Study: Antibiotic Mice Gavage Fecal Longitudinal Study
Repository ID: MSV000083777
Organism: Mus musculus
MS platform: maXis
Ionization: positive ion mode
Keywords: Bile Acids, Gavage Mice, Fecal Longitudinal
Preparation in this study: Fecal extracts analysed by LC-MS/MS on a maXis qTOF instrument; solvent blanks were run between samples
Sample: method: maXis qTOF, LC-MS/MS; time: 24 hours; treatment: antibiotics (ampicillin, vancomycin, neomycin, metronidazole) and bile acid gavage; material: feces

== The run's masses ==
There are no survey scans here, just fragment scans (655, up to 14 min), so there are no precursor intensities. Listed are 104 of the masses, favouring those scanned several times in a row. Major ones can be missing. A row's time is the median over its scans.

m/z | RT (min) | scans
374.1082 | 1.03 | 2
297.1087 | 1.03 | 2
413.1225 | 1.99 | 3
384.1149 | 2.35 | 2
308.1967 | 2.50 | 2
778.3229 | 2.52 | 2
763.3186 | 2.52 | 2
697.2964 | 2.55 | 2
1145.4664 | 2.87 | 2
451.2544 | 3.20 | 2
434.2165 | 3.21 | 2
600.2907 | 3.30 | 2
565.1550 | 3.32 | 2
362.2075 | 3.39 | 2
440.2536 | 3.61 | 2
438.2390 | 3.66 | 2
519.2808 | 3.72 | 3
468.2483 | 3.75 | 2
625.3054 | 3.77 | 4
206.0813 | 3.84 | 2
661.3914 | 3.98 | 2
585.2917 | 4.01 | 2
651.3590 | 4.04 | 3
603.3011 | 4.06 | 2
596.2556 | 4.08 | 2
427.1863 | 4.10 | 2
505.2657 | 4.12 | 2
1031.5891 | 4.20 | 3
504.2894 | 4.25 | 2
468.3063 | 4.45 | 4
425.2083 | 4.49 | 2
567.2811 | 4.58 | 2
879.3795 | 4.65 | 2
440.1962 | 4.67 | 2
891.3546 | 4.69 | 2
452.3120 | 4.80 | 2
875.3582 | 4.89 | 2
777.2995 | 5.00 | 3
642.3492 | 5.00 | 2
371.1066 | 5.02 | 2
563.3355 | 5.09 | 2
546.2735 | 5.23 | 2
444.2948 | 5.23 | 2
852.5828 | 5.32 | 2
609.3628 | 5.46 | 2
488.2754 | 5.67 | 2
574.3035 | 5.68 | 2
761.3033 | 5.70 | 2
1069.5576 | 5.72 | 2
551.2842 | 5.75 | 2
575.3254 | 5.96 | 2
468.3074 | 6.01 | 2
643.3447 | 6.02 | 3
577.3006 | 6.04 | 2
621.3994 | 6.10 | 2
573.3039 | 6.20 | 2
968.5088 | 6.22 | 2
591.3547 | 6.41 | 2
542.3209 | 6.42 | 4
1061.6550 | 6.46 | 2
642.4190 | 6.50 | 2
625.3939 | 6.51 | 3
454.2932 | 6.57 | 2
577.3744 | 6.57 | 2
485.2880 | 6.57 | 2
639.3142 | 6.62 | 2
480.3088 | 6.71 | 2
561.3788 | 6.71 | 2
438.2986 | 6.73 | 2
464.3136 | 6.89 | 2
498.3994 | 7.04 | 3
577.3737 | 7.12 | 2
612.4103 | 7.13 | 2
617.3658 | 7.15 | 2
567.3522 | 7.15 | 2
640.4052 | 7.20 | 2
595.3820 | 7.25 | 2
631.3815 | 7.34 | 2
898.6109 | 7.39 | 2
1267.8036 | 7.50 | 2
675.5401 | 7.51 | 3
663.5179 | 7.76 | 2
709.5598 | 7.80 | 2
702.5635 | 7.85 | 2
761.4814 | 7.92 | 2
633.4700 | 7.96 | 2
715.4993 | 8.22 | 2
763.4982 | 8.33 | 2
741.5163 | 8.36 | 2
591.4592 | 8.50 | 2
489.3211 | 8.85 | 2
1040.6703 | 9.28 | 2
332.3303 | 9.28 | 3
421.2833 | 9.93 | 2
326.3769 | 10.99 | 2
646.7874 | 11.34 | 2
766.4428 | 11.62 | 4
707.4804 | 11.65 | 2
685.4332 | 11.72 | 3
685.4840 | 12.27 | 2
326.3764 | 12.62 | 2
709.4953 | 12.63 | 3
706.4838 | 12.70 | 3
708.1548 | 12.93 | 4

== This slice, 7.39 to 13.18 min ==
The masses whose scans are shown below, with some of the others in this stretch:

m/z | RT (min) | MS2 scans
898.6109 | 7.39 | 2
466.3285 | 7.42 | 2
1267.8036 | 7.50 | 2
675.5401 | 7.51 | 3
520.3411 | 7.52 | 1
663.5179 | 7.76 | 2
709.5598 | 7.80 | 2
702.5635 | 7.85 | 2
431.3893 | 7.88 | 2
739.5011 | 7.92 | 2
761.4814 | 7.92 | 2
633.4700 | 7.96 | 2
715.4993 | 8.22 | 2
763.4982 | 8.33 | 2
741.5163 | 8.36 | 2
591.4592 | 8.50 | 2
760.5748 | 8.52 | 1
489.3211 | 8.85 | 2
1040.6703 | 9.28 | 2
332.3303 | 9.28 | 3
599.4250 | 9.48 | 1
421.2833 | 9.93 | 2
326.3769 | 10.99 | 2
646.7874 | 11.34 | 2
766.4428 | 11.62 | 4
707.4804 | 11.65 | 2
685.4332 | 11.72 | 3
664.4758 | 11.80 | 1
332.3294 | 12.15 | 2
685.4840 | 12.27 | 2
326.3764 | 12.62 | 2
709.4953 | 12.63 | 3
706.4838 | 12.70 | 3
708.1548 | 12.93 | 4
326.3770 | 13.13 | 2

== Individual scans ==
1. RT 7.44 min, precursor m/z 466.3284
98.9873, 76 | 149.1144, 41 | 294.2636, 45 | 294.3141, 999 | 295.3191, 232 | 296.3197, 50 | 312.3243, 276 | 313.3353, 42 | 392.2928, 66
Ion C23H49NO6P+, likely [M+H]+ of C23H48NO6P; structure open. Class: Glycerophospholipids.
Candidates for C23H48NO6P [M+H]+, with the chance of each:
  CCCCCCCCC=CCCCCCCCCNCCOP(=O)(O)OCC(O)CO (in silico) 0.09
  not listed 0.91
Assigned peaks:
  392.2928 = C20H43NO4P+
  312.3243 = C20H42NO+
  294.3141 = C20H40N+

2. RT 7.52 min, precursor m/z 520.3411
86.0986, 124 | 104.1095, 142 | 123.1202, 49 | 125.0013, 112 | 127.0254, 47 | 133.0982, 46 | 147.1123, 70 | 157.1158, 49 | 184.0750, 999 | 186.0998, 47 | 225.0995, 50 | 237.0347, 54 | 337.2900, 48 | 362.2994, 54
Tentative composition C26H51NO7P+. A better scan would help confirm this.
Assigned peaks:
  337.2900 = C25H37+
  184.0750 = C12H10NO+

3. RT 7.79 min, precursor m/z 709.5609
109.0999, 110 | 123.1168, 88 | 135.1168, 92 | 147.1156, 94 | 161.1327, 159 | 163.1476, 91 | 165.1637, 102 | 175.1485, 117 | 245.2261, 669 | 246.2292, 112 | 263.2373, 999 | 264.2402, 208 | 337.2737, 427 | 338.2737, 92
The ion is C42H77O8+.
Assigned peaks:
  337.2737 = C21H37O3+
  263.2373 = C18H31O+
  245.2261 = C18H29+
  175.1485 = C13H19+
  165.1637 = C12H21+
  163.1476 = C12H19+
  161.1327 = C12H17+
  135.1168 = C10H15+
  123.1168 = C9H15+

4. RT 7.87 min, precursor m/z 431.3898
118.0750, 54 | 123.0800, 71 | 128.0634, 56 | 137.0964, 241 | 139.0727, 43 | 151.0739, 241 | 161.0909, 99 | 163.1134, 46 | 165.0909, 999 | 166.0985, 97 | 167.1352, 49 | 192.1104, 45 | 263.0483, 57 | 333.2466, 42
Tentatively alpha-Tocopherol, Cc1c(C)c2c(c(C)c1O)CCC(C)(CCCC(C)CCCC(C)CCCC(C)C)O2 or a related isomer (C29H50O2, [M+H]+). Class: Prenol lipids. A better scan would help confirm this.
Candidates for C29H50O2 [M+H]+, with the chance of each:
  alpha-Tocopherol, Cc1c(C)c2c(c(C)c1O)CCC(C)(CCCC(C)CCCC(C)CCCC(C)C)O2 0.19
  not listed 0.81
Assigned peaks:
  165.0909 = C10H13O2+
  137.0964 = C9H13O+
  123.0800 = C8H11O+

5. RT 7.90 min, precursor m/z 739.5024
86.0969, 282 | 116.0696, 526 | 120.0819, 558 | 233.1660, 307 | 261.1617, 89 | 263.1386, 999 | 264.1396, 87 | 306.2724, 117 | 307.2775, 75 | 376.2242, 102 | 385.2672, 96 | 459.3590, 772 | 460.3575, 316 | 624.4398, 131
Ion C42H67N4O7+, likely [M+H]+ of C42H66N4O7; structure open. Class: Carboxylic acids and derivatives.
Assigned peaks:
  624.4398 = C37H58N3O5+
  460.3575 = C32H46NO+
  459.3590 = C28H47N2O3+
  385.2672 = C15H37N4O7+
  376.2242 = C20H30N3O4+
  263.1386 = C14H19N2O3+
  233.1660 = C14H21N2O+
  86.0969 = C5H12N+

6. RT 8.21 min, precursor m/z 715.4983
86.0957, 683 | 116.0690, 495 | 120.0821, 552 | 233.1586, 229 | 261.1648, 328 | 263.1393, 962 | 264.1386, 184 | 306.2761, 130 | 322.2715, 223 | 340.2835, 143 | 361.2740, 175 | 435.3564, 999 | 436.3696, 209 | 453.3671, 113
Ion C40H67N4O7+, likely [M+H]+ of C40H66N4O7; structure open. Class: Polypeptides.
Assigned peaks:
  436.3696 = C29H46N3+
  361.2740 = C23H37O3+
  322.2715 = C15H36N3O4+
  306.2761 = C15H36N3O3+
  264.1386 = C18H18NO+
  263.1393 = C14H19N2O3+
  261.1648 = C20H21+
  86.0957 = C5H12N+

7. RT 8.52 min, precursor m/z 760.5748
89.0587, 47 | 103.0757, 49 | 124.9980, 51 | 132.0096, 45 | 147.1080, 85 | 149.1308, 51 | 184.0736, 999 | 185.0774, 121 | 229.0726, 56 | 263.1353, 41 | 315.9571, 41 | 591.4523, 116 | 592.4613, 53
Tentatively the lipid PC 34:2 (C42H80NO8P, [M+H]+). The selected precursor is its M+2 isotope peak.

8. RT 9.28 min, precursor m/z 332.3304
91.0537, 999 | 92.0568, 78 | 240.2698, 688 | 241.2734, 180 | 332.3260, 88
Benzyl-dimethyl-tetradecylammonium, CCCCCCCCCCCCCC[N+](C)(C)Cc1ccccc1 or a close isomer (C23H42N, [M]+). Class: Benzene and substituted derivatives.
Assigned peaks:
  240.2698 = C16H34N+
  91.0537 = C7H7+

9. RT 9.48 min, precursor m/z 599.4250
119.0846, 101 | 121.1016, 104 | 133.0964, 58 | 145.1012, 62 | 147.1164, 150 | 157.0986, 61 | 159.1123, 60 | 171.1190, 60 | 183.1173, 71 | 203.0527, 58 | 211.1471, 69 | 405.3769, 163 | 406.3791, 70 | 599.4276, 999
Fragments with one fitting formula: 147.1164 C11H15+, 145.1012 C11H13+, 133.0964 C5H13N2O2+, 121.1016 C9H13+. No confident formula. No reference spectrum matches.

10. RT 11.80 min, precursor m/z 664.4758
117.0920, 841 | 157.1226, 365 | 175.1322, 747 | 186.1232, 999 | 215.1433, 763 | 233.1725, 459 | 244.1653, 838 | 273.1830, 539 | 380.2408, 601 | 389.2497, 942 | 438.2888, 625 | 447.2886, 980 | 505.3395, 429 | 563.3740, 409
Fragments with one fitting formula: 117.0920 C6H13O2+. No confident formula. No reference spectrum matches.

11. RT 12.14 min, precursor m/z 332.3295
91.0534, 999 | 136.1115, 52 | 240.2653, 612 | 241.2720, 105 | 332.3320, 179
Benzyl-dimethyl-tetradecylammonium, CCCCCCCCCCCCCC[N+](C)(C)Cc1ccccc1 or a close isomer (C23H42N, [M]+). Class: Benzene and substituted derivatives.
Assigned peaks:
  332.3320 = C23H42N+ (precursor)
  136.1115 = C9H14N+
  91.0534 = C7H7+

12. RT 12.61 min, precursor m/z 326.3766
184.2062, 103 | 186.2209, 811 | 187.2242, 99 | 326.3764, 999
Didecyl-dimethylammonium, CCCCCCCCCC[N+](C)(C)CCCCCCCCCC or a close isomer (C22H48N, [M]+). Class: Organonitrogen compounds.
Assigned peaks:
  326.3764 = C22H48N+ (precursor)
  186.2209 = C12H28N+
  184.2062 = C12H26N+

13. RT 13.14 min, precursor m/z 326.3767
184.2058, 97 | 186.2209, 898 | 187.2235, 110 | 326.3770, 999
Didecyl-dimethylammonium, CCCCCCCCCC[N+](C)(C)CCCCCCCCCC or a close isomer (C22H48N, [M]+). Class: Organonitrogen compounds.
Assigned peaks:
  326.3770 = C22H48N+ (precursor)
  186.2209 = C12H28N+
  184.2058 = C12H26N+

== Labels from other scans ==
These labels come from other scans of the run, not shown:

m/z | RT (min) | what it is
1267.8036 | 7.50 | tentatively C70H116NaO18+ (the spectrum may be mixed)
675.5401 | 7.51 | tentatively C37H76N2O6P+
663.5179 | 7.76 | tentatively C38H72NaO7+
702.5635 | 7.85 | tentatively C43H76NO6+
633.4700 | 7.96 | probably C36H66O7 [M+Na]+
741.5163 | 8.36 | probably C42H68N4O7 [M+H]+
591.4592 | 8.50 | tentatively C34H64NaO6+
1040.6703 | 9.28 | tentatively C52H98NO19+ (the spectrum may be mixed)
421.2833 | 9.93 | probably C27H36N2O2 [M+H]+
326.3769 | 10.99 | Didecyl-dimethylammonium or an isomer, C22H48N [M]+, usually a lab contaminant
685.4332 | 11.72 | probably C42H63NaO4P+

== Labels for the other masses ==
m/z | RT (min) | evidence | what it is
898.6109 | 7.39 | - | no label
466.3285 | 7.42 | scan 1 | probably C23H48NO6P [M+H]+
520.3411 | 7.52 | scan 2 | tentatively C26H51NO7P+
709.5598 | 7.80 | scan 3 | C42H77O8+
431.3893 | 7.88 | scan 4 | tentatively alpha-Tocopherol or an isomer, C29H50O2 [M+H]+
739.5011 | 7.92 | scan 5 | probably C42H66N4O7 [M+H]+
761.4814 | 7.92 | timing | probably [M+Na]+ of the molecule that gives 739.5011 (C42H66N4O7)
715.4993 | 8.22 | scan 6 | probably C40H66N4O7 [M+H]+
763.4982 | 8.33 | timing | probably [M+Na]+ of the molecule that gives 741.5163 (C42H68N4O7)
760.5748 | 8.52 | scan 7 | perhaps an isotope peak of C42H81NO8P+
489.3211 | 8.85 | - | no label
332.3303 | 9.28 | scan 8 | Benzyl-dimethyl-tetradecylammonium or an isomer, C23H42N [M]+, usually a lab contaminant
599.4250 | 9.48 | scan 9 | no label
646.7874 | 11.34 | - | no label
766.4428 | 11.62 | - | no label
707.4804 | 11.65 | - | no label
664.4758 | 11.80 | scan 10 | no label
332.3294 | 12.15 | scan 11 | Benzyl-dimethyl-tetradecylammonium or an isomer, C23H42N [M]+, usually a lab contaminant
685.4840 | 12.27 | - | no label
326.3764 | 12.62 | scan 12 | Didecyl-dimethylammonium or an isomer, C22H48N [M]+, usually a lab contaminant
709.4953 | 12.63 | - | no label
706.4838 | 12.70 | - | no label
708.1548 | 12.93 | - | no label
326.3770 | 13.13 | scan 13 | Didecyl-dimethylammonium or an isomer, C22H48N [M]+, usually a lab contaminant

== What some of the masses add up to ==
- At 7.92 min, 2 masses probably come from one molecule, C42H66N4O7: 739.5011 [M+H]+ and 761.4814 [M+Na]+.
- At 8.36 min, 2 masses probably come from one molecule, C42H68N4O7: 741.5163 [M+H]+ and 763.4982 [M+Na]+.